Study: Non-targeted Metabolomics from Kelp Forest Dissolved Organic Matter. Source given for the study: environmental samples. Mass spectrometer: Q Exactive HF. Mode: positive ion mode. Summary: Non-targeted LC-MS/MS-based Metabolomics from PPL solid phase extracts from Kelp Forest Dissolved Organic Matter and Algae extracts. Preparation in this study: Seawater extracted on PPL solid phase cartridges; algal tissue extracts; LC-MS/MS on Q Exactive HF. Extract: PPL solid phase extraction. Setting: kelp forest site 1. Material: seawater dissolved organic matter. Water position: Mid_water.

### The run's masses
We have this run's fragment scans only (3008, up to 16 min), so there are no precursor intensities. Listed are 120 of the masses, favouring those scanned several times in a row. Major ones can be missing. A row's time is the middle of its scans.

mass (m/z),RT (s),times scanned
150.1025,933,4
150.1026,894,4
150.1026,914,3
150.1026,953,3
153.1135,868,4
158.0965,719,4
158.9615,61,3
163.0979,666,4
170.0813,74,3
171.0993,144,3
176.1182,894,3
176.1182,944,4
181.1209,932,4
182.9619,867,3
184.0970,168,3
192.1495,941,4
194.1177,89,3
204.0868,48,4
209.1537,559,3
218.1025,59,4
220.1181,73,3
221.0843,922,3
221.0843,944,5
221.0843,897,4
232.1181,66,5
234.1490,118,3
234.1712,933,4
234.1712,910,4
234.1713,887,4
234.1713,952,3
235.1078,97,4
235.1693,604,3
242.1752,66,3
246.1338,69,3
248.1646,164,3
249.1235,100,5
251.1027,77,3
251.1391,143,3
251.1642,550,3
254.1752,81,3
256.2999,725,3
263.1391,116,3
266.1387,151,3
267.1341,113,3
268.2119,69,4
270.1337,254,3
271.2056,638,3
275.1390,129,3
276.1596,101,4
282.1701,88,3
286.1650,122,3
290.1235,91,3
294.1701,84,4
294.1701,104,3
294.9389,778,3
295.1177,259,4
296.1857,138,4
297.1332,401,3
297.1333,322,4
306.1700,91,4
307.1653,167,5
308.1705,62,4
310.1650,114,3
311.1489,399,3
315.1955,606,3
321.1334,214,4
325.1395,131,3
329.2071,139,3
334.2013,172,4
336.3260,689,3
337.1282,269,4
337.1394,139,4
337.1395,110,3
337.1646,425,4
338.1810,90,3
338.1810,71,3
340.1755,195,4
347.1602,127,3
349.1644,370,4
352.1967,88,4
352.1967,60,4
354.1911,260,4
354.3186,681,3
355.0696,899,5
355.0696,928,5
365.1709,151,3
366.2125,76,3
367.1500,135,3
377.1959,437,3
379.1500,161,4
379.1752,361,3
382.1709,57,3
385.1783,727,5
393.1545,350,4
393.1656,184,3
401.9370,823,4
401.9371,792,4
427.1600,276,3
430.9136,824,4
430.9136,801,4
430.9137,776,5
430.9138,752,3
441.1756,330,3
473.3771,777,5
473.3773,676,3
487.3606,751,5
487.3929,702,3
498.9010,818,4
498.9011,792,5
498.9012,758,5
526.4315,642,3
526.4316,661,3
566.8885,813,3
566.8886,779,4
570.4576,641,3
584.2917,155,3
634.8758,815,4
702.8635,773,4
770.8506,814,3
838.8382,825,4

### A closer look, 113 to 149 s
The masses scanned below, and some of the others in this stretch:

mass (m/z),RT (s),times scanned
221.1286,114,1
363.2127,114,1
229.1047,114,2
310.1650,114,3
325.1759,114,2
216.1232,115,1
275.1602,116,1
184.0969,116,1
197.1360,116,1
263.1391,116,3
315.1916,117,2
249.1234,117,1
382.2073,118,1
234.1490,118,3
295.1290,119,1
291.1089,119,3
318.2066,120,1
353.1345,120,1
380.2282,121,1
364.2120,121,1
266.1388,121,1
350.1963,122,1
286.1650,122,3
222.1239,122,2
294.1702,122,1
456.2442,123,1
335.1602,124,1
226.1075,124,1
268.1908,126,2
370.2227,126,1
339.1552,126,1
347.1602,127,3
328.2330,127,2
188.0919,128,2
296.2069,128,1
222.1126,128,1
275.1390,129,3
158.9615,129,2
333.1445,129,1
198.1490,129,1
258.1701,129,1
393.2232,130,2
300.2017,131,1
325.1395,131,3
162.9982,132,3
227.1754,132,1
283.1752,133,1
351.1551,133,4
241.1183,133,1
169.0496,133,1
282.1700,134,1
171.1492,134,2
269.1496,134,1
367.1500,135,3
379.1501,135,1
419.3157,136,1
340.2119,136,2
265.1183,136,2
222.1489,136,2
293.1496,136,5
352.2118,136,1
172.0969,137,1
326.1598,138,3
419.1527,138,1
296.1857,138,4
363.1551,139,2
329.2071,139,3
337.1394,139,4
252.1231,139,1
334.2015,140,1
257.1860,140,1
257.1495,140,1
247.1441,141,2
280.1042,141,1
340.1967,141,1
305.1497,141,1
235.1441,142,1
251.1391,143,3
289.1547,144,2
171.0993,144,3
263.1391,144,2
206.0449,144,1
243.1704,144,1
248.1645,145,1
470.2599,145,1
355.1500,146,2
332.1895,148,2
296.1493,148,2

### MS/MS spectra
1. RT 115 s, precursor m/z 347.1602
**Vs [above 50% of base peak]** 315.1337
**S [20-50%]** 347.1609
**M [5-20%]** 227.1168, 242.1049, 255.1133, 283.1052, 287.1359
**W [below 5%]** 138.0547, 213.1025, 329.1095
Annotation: [M+H]+ of C18H22N2O5; a weak lead is COc1cc(-c2nc3c(n2O)C(=O)CC(C)(C)C3)cc(OC)c1OC or something close to it.
Fragment ions: 347.1609: precursor; 315.1337: C17H19N2O4+ (CH4O lost); 255.1133: C15H15N2O2+ (C3H8O3 lost); 213.1025: C13H13N2O+

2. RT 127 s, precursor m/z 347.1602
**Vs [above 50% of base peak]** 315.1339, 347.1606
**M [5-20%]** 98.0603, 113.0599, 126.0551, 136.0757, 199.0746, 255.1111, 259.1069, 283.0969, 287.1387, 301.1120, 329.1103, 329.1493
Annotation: Ion C18H23N2O5+, likely [M+H]+ of C18H22N2O5; structure open.
Fragment ions: 347.1606: precursor; 329.1493: C18H21N2O4+ (H2O lost); 315.1339: C17H19N2O4+ (CH4O lost); 287.1387: C16H19N2O3+ (C2H4O2 lost); 283.0969: C17H15O4+; 136.0757: C8H10NO+; 126.0551: C6H8NO2+; 113.0599: C6H9O2+; 98.0603: C5H8NO+

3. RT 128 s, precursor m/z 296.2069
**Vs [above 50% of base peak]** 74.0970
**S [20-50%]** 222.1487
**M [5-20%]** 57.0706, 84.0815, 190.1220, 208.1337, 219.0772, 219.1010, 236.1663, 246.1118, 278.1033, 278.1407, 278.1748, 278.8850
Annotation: By mass alone: 74.0970 C4H12N+. Candidate ion formulas, none certain: C13H30NO6+ 0.27.

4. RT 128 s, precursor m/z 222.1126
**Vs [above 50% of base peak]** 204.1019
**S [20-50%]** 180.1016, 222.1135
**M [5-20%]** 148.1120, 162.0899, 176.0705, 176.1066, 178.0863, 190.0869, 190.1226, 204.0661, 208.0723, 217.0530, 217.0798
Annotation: Ion C12H16NO3+, likely [M+H]+ of C12H15NO3; structure open.
Fragment ions: 222.1135: precursor; 204.1019: C12H14NO2+ (H2O lost); 190.0869: C11H12NO2+ (CH4O lost); 180.1016: C10H14NO2+ (C2H2O lost); 178.0863: C10H12NO2+ (C2H4O lost); 176.1066: C11H14NO+ (CH2O2 lost); 176.0705: C10H10NO2+ (C2H6O lost); 148.1120: C10H14N+ (C2H2O3 lost)

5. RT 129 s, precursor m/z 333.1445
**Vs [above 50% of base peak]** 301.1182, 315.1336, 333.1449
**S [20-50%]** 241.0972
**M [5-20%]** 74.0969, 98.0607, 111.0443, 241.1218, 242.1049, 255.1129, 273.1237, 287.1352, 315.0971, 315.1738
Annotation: The ion is C17H21N2O5+.
Fragment ions: 333.1449: precursor; 315.1336: C17H19N2O4+ (H2O lost); 301.1182: C16H17N2O4+ (CH4O lost); 273.1237: C15H17N2O3+ (C2H4O2 lost); 255.1129: C15H15N2O2+ (C2H6O3 lost); 242.1049: C14H14N2O2+•; 241.1218: C16H17O2+ (CH4N2O3 lost); 241.0972: C14H13N2O2+ (C3H8O3 lost); 111.0443: C6H7O2+; 98.0607: C5H8NO+; 74.0969: C4H12N+

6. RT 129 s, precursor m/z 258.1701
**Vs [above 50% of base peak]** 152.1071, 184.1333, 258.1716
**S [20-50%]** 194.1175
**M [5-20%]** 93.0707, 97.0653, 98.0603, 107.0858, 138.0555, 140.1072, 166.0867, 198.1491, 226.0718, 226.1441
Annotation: Ion C13H24NO4+, likely [M+H]+ of C13H23NO4; structure open. Likely class: Carboxylic acids and derivatives.
Fragment ions: 258.1716: precursor; 226.1441: C12H20NO3+ (CH4O lost); 198.1491: C11H20NO2+ (C2H4O2 lost); 194.1175: C11H16NO2+; 184.1333: C10H18NO2+ (C3H6O2 lost); 152.1071: C9H14NO+; 140.1072: C8H14NO+; 138.0555: C7H8NO2+; 107.0858: C8H11+; 98.0603: C5H8NO+; 97.0653: C6H9O+; 93.0707: C7H9+

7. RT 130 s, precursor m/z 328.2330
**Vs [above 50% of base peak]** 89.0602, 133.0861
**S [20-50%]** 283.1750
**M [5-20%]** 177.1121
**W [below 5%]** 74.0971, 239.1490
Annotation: [M+NH4]+ of C14H30O7; best candidate, uncertain: CCOCCOCCOCCOCCOCCOCCO. Likely class: Organooxygen compounds.
Ranked candidates for C14H30O7 [M+NH4]+: CCOCCOCCOCCOCCOCCOCCO (0.61); none of these (0.39)
Fragment ions: 283.1750: C12H27O7+ (C2H7N lost); 177.1121: C8H17O4+; 133.0861: C6H13O3+; 89.0602: C4H9O2+

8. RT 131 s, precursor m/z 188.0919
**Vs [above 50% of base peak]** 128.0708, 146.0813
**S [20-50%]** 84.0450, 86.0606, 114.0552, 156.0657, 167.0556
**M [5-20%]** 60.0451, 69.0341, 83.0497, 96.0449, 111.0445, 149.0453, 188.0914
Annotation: The ion is C8H14NO4+.
Fragment ions: 188.0914: precursor; 156.0657: C7H10NO3+ (CH4O lost); 146.0813: C6H12NO3+ (C2H2O lost); 128.0708: C6H10NO2+ (C2H4O2 lost); 114.0552: C5H8NO2+ (C3H6O2 lost); 111.0445: C6H7O2+ (C2H7NO2 lost); 96.0449: C5H6NO+ (C3H8O3 lost); 86.0606: C4H8NO+; 84.0450: C4H6NO+; 83.0497: C5H7O+; 69.0341: C4H5O+; 60.0451: C2H6NO+

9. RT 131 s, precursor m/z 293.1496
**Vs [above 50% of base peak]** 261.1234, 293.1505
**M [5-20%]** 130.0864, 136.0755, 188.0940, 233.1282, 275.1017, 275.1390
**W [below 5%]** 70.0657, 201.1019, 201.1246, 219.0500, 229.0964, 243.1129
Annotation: The ion is C15H21N2O4+.
Fragment ions: 293.1505: precursor; 275.1390: C15H19N2O3+ (H2O lost); 261.1234: C14H17N2O3+ (CH4O lost); 243.1129: C14H15N2O2+; 233.1282: C13H17N2O2+ (C2H4O2 lost); 201.1246: C9H17N2O3+ (C6H4O lost); 201.1019: C12H13N2O+ (C3H8O3 lost); 188.0940: C11H12N2O+•; 136.0755: C8H10NO+; 130.0864: C6H12NO2+; 70.0657: C4H8N+

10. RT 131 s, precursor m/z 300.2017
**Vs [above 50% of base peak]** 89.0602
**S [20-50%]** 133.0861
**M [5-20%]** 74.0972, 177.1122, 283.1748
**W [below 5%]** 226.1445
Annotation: Best structure, with high confidence: Hexaethylene glycol, OCCOCCOCCOCCOCCOCCO (C12H26O7, [M+NH4]+).
Ranked candidates for C12H26O7 [M+NH4]+: Hexaethylene glycol, OCCOCCOCCOCCOCCOCCO (0.91); none of these (0.09)
Fragment ions: 283.1748: C12H27O7+ (NH3 lost); 133.0861: C6H13O3+ from *CCOCCOCCO; 89.0602: C4H9O2+ from *CCOCCO

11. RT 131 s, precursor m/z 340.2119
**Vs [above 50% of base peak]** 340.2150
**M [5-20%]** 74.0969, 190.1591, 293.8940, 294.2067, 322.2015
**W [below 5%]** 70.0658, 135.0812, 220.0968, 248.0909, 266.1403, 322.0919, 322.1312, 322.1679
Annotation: Mass differences fit H2O to 322.2015, CH2O2 to 294.2067. By mass alone: 74.0969 C4H12N+.

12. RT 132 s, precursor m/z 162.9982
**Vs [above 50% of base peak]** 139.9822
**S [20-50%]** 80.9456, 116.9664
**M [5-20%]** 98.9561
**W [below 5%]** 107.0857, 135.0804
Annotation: Likely inorganic or metal-containing ion. A better scan would help confirm this.

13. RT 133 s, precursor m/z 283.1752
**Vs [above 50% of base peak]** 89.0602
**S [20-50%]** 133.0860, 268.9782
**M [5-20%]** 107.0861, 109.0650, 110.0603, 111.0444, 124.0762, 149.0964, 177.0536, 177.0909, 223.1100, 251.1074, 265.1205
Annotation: Elutes with scan 10, and together they fit one molecule, C12H26O7, as [M+NH4]+ there and [M+H]+ here. From this scan alone: By mass alone: 133.0860 C6H13O3+, 124.0762 C7H10NO+, 110.0603 C6H8NO+, 107.0861 C8H11+, 89.0602 C4H9O2+. Possible markers: 133.0860 (polyethylene glycol unit), 89.0602 (polyethylene glycol unit).

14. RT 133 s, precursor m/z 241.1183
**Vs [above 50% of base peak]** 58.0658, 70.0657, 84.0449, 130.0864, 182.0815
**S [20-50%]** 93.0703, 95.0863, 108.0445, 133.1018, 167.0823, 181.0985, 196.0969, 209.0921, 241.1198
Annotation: Tentative composition C11H17N2O4+.
Fragment ions: 241.1198: precursor; 209.0921: C10H13N2O3+ (CH4O lost); 196.0969: C10H14NO3+ (CH3NO lost); 182.0815: C9H12NO3+ (C2H5NO lost); 167.0823: C8H11N2O2+ (C3H6O2 lost); 133.1018: C10H13+; 130.0864: C6H12NO2+; 108.0445: C6H6NO+; 95.0863: C7H11+; 93.0703: C7H9+; 84.0449: C4H6NO+; 70.0657: C4H8N+; 58.0658: C3H8N+

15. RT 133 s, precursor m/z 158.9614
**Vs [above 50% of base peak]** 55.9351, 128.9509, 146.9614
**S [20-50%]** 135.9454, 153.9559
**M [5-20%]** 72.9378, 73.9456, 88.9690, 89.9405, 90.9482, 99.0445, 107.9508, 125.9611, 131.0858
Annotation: Likely salt cluster ion.

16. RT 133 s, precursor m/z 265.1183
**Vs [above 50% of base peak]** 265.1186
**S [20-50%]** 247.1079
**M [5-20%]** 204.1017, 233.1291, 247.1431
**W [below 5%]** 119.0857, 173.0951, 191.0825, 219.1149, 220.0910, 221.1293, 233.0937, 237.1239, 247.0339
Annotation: The ion is C13H17N2O4+.
Fragment ions: 265.1186: precursor; 247.1079: C13H15N2O3+ (H2O lost); 237.1239: C12H17N2O3+ (CO lost); 221.1293: C12H17N2O2+ (CO2 lost); 204.1017: C12H14NO2+ (CH3NO2 lost); 191.0825: C10H11N2O2+ (C3H6O2 lost); 119.0857: C9H11+

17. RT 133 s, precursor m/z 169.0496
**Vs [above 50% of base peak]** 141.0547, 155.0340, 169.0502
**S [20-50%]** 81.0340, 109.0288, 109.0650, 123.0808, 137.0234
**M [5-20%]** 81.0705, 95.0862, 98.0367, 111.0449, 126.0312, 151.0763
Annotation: Ion C8H9O4+, likely [M+H]+ of C8H8O4; structure open.
Fragment ions: 169.0502: precursor; 155.0340: C7H7O4+ (CH2 lost); 141.0547: C7H9O3+ (CO lost); 137.0234: C7H5O3+ (CH4O lost); 126.0312: C6H6O3+•; 111.0449: C6H7O2+ (C2H2O2 lost); 109.0288: C6H5O2+ (C2H4O2 lost); 81.0705: C6H9+ (C2O4 lost); 81.0340: C5H5O+ (C3H4O3 lost)

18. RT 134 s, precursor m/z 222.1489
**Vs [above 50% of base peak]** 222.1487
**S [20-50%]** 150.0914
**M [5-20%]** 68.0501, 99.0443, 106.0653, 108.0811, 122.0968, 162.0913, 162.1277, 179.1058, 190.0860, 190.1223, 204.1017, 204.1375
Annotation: The ion is C13H20NO2+.
Fragment ions: 222.1487: precursor; 190.1223: C12H16NO+ (CH4O lost); 162.1277: C11H16N+ (C2H4O2 lost); 162.0913: C10H12NO+ (C3H8O lost); 150.0914: C9H12NO+ (C4H8O lost); 122.0968: C8H12N+; 108.0811: C7H10N+; 106.0653: C7H8N+; 99.0443: C5H7O2+; 68.0501: C4H6N+

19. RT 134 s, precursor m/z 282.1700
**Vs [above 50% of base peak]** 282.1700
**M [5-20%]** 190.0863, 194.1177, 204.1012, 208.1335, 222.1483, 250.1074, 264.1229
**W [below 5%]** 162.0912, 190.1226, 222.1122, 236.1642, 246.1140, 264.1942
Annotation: Ion C15H24NO4+, likely [M+H]+ of C15H23NO4; structure open.

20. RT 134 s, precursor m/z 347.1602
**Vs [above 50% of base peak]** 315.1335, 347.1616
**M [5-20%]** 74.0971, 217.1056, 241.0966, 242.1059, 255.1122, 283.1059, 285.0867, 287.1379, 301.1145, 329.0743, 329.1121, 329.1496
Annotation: Ion C18H23N2O5+, likely [M+H]+ of C18H22N2O5; structure open.

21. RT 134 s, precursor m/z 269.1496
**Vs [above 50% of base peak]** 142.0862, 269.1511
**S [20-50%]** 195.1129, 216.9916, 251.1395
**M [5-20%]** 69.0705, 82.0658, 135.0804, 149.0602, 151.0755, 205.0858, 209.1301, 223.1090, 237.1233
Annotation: Ion C13H21N2O4+, likely [M+H]+ of C13H20N2O4; structure open.
Fragment ions: 269.1511: precursor; 251.1395: C13H19N2O3+ (H2O lost); 237.1233: C12H17N2O3+ (CH4O lost); 223.1090: C11H15N2O3+ (C2H6O lost); 205.0858: C12H13O3+; 195.1129: C10H15N2O2+ (C3H6O2 lost); 151.0755: C9H11O2+; 149.0602: C9H9O2+; 142.0862: C7H12NO2+; 135.0804: C9H11O+; 82.0658: C5H8N+; 69.0705: C5H9+

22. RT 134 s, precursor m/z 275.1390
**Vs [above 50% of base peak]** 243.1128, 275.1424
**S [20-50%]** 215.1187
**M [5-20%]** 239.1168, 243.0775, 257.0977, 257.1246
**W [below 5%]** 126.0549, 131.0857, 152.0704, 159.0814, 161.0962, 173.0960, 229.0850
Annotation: Mass differences fit CH4O to 243.1128, C2H4O2 to 215.1187. Candidate ion formulas, none certain: C15H19N2O3+ 0.94. The first would be C15H18N2O3 as [M+H]+. Assuming C15H19N2O3+: assigned ions: 243.1128 C14H15N2O2+, 215.1187 C13H15N2O+, 173.0960 C12H13O+, 161.0962 C11H13O+, 159.0814 C11H11O+, 152.0704 C8H10NO2+, 131.0857 C10H11+, 126.0549 C6H8NO2+.

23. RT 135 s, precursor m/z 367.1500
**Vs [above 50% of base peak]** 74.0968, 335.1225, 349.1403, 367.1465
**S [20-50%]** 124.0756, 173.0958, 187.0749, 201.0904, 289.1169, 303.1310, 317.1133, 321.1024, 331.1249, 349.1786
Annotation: Tentative composition C17H23N2O7+. A better scan would help confirm this.
Fragment ions: 367.1465: precursor; 349.1403: C17H21N2O6+ (H2O lost); 317.1133: C16H17N2O5+; 303.1310: C13H21NO7+•; 289.1169: C12H19NO7+•; 187.0749: C12H11O2+; 173.0958: C12H13O+; 124.0756: C7H10NO+; 74.0968: C4H12N+

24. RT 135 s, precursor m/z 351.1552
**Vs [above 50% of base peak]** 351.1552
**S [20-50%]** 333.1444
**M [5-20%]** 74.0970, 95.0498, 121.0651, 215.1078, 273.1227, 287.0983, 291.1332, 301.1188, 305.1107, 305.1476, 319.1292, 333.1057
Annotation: Ion C17H23N2O6+, likely [M+H]+ of C17H22N2O6; structure open.
Fragment ions: 351.1552: precursor; 333.1444: C17H21N2O5+ (H2O lost); 319.1292: C16H19N2O5+ (CH4O lost); 301.1188: C16H17N2O4+; 215.1078: C14H15O2+; 121.0651: C8H9O+; 95.0498: C6H7O+; 74.0970: C4H12N+

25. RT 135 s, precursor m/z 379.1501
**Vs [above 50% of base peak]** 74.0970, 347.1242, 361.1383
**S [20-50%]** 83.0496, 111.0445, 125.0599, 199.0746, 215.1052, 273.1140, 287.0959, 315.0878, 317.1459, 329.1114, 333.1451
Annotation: Ion C18H23N2O7+, likely [M+H]+ of C18H22N2O7; structure open.
Fragment ions: 347.1242: C17H19N2O6+ (CH4O lost); 333.1451: C17H21N2O5+ (CH2O2 lost); 315.0878: C17H15O6+; 125.0599: C7H9O2+; 111.0445: C6H7O2+; 83.0496: C5H7O+; 74.0970: C4H12N+

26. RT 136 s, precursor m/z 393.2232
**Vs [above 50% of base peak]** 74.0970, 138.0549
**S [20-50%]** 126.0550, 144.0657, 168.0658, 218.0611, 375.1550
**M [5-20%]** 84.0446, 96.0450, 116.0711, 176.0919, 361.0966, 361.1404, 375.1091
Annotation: By mass alone: 168.0658 C8H10NO3+, 144.0657 C6H10NO3+, 138.0549 C7H8NO2+, 126.0550 C6H8NO2+, 116.0711 C5H10NO2+, 96.0450 C5H6NO+, 84.0446 C4H6NO+, 74.0970 C4H12N+.

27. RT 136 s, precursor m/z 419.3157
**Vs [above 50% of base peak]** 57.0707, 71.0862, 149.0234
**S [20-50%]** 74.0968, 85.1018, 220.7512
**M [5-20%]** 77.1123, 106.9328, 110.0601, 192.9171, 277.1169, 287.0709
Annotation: Ion C26H43O4+, likely [M+H]+ of C26H42O4; structure open. Likely class: Benzene and substituted derivatives.
Fragment ions: 149.0234: C8H5O3+; 85.1018: C6H13+; 71.0862: C5H11+; 57.0707: C4H9+

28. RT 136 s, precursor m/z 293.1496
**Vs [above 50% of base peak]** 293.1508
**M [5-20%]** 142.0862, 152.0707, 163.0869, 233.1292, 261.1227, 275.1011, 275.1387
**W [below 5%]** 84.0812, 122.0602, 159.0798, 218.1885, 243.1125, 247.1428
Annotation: The ion is C15H21N2O4+.
Ranked candidates for C15H20N2O4 [M+H]+: Epiderstatin, CC1CC(C)C(O)=NC1=CC(=O)CC1CC(=O)N=C(O)C1 (0.19); none of these (0.81)
Fragment ions: 293.1508: precursor; 275.1387: C15H19N2O3+ (H2O lost); 243.1125: C14H15N2O2+; 233.1292: C13H17N2O2+ (C2H4O2 lost); 163.0869: C9H11N2O+; 159.0798: C11H11O+; 152.0707: C8H10NO2+; 142.0862: C7H12NO2+; 122.0602: C7H8NO+; 84.0812: C5H10N+

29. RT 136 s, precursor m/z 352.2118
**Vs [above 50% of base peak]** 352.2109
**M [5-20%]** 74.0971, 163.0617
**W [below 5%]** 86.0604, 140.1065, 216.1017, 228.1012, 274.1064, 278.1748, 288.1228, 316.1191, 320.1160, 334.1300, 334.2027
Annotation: Tentative composition C19H30NO5+.
Fragment ions: 352.2109: precursor; 334.2027: C19H28NO4+ (H2O lost); 278.1748: C16H24NO3+ (C3H6O2 lost); 140.1065: C8H14NO+; 86.0604: C4H8NO+; 74.0971: C4H12N+

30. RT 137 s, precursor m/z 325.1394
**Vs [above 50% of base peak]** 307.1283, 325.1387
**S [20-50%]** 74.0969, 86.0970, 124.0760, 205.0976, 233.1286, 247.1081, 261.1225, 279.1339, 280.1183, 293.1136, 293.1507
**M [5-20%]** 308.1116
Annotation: Ion C15H21N2O6+, likely [M+H]+ of C15H20N2O6; structure open.
Fragment ions: 325.1387: precursor; 293.1136: C14H17N2O5+ (CH4O lost); 280.1183: C14H18NO5+ (CH3NO lost); 279.1339: C14H19N2O4+ (CH2O2 lost); 247.1081: C13H15N2O3+ (C2H6O3 lost); 233.1286: C13H17N2O2+ (C2H4O4 lost); 205.0976: C11H13N2O2+; 124.0760: C7H10NO+; 86.0970: C5H12N+; 74.0969: C4H12N+

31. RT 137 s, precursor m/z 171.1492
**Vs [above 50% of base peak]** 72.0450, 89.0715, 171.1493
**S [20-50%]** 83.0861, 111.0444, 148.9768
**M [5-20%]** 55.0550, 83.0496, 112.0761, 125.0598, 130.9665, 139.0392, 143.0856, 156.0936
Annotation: Ion C9H19N2O+, likely [M+H]+ of C9H18N2O; structure open.
Ranked candidates for C9H18N2O [M+H]+: 3-Cyclohexyl-1,1-dimethylurea, CN(C)C(=O)NC1CCCCC1 (0.21); none of these (0.79)
Fragment ions: 171.1493: precursor; 112.0761: C6H10NO+ (C3H9N lost); 89.0715: C3H9N2O+ (C6H10 lost); 83.0861: C6H11+ (C3H8N2O lost); 83.0496: C5H7O+ (C4H12N2 lost); 72.0450: C3H6NO+ (C6H13N lost); 55.0550: C4H7+

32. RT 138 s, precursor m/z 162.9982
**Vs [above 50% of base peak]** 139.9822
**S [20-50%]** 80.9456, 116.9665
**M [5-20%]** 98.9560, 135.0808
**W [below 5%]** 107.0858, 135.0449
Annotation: Likely inorganic or metal-containing ion. A better scan would help confirm this.

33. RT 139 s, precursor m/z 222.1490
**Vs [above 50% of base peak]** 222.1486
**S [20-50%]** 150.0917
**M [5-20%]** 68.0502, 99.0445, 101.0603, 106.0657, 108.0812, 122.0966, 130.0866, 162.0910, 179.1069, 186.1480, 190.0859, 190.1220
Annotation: The ion is C13H20NO2+.
Fragment ions: 222.1486: precursor; 179.1069: C11H15O2+ (C2H5N lost); 162.0910: C10H12NO+ (C3H8O lost); 150.0917: C9H12NO+ (C4H8O lost); 130.0866: C6H12NO2+ (C7H8 lost); 122.0966: C8H12N+; 108.0812: C7H10N+; 106.0657: C7H8N+; 101.0603: C5H9O2+; 99.0445: C5H7O2+; 68.0502: C4H6N+

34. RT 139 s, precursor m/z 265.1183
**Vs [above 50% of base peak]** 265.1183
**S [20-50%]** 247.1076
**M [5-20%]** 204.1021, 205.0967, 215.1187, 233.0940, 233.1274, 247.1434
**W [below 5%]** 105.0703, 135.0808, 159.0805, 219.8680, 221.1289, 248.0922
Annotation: The ion is C13H17N2O4+.
Fragment ions: 265.1183: precursor; 248.0922: C13H14NO4+ (NH3 lost); 247.1076: C13H15N2O3+ (H2O lost); 221.1289: C12H17N2O2+ (CO2 lost); 205.0967: C11H13N2O2+ (C2H4O2 lost); 204.1021: C12H14NO2+ (CH3NO2 lost); 159.0805: C11H11O+; 135.0808: C9H11O+; 105.0703: C8H9+

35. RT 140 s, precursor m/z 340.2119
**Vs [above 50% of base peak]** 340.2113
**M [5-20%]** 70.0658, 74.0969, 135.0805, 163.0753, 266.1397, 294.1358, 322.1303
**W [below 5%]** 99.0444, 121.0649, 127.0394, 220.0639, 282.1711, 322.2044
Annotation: The ion is C18H30NO5+.
Fragment ions: 340.2113: precursor; 282.1711: C15H24NO4+ (C3H6O lost); 266.1397: C14H20NO4+ (C4H10O lost); 163.0753: C10H11O2+; 135.0805: C9H11O+; 127.0394: C6H7O3+; 121.0649: C8H9O+; 99.0444: C5H7O2+; 74.0969: C4H12N+; 70.0658: C4H8N+

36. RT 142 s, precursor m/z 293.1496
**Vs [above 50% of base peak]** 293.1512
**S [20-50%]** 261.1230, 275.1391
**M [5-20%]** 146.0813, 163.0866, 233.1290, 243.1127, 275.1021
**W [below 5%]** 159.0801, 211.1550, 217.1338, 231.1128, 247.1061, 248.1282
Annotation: The ion is C15H21N2O4+.
Fragment ions: 293.1512: precursor; 275.1391: C15H19N2O3+ (H2O lost); 261.1230: C14H17N2O3+ (CH4O lost); 248.1282: C14H18NO3+ (CH3NO lost); 243.1127: C14H15N2O2+; 233.1290: C13H17N2O2+ (C2H4O2 lost); 231.1128: C13H15N2O2+ (C2H6O2 lost); 217.1338: C13H17N2O+ (C2H4O3 lost); 163.0866: C9H11N2O+; 159.0801: C11H11O+; 146.0813: C6H12NO3+

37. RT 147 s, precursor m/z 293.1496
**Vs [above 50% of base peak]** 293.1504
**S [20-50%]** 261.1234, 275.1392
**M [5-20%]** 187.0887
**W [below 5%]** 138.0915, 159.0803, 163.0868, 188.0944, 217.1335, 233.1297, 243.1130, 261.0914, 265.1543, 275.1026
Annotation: The ion is C15H21N2O4+.
Fragment ions: 293.1504: precursor; 275.1392: C15H19N2O3+ (H2O lost); 265.1543: C14H21N2O3+ (CO lost); 261.1234: C14H17N2O3+ (CH4O lost); 243.1130: C14H15N2O2+; 233.1297: C13H17N2O2+ (C2H4O2 lost); 217.1335: C13H17N2O+ (C2H4O3 lost); 163.0868: C9H11N2O+; 159.0803: C11H11O+; 138.0915: C8H12NO+

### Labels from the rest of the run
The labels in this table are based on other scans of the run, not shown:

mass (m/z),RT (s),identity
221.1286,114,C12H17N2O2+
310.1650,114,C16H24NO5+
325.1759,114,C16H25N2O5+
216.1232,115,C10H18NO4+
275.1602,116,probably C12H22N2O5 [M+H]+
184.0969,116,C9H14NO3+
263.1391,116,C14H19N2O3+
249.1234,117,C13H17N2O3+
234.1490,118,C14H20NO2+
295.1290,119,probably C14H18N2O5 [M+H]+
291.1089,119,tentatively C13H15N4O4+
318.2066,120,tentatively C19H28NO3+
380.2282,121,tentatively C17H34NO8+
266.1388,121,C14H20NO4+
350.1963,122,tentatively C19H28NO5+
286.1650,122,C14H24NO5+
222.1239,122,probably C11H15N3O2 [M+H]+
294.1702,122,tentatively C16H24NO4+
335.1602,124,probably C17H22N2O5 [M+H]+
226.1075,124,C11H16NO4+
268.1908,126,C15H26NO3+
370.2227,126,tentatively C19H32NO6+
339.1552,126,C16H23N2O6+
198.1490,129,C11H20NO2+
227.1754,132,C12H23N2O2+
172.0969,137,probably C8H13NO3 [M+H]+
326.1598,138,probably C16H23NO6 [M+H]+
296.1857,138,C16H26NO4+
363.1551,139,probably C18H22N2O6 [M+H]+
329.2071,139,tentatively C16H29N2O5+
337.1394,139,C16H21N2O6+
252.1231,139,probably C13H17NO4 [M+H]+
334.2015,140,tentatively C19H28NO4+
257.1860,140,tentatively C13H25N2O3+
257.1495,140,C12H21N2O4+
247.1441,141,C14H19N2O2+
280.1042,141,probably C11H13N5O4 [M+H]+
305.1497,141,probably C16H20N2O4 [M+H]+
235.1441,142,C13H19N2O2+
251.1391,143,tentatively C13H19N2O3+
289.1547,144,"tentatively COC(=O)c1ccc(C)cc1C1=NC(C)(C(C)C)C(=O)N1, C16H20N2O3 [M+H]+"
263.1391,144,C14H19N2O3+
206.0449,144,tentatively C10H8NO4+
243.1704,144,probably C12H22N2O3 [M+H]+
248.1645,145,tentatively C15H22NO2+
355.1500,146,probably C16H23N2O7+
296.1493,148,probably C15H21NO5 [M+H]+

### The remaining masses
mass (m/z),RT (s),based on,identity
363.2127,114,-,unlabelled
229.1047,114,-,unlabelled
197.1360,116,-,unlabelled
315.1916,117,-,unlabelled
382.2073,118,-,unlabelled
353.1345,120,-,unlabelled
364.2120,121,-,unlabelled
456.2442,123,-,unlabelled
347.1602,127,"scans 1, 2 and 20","tentatively COc1cc(-c2nc3c(n2O)C(=O)CC(C)(C)C3)cc(OC)c1OC or an isomer, C18H22N2O5 [M+H]+"
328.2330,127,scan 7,"tentatively CCOCCOCCOCCOCCOCCOCCO, C14H30O7 [M+NH4]+, usually a lab contaminant"
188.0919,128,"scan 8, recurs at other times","C8H14NO4+ (perhaps background, or a peak's tail)"
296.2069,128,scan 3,unlabelled
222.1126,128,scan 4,probably C12H15NO3 [M+H]+
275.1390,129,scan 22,unlabelled
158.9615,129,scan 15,probably a salt cluster ion
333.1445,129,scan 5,C17H21N2O5+
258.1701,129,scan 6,probably C13H23NO4 [M+H]+
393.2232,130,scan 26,unlabelled
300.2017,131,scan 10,"Hexaethylene glycol, C12H26O7 [M+NH4]+, usually a lab contaminant"
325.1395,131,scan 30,probably C15H20N2O6 [M+H]+
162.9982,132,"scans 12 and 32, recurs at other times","probably an inorganic or metal-containing ion (perhaps background, or a peak's tail)"
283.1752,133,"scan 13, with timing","probably [M+H]+ of the molecule that gives 300.2017 (Hexaethylene glycol), usually a lab contaminant"
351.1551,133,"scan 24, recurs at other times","probably C17H22N2O6 [M+H]+ (perhaps background, or a peak's tail)"
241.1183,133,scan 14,tentatively C11H17N2O4+
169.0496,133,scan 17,probably C8H8O4 [M+H]+
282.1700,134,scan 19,probably C15H23NO4 [M+H]+
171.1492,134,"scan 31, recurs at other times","probably C9H18N2O [M+H]+ (perhaps background, or a peak's tail)"
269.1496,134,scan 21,probably C13H20N2O4 [M+H]+
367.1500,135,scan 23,tentatively C17H23N2O7+
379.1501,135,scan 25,probably C18H22N2O7 [M+H]+
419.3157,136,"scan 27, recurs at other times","probably C26H42O4 [M+H]+ (perhaps background, or a peak's tail)"
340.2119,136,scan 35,C18H30NO5+
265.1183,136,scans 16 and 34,C13H17N2O4+
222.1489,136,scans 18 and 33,C13H20NO2+
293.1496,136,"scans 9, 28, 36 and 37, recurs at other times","C15H21N2O4+ (perhaps background, or a peak's tail)"
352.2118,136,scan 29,tentatively C19H30NO5+
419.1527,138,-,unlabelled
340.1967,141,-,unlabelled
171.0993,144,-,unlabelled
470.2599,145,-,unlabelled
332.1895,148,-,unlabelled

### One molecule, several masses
- At 131 s, 2 masses probably come from one molecule, Hexaethylene glycol (C12H26O7), usually a lab contaminant: 300.2017 [M+NH4]+ and 283.1752 [M+H]+.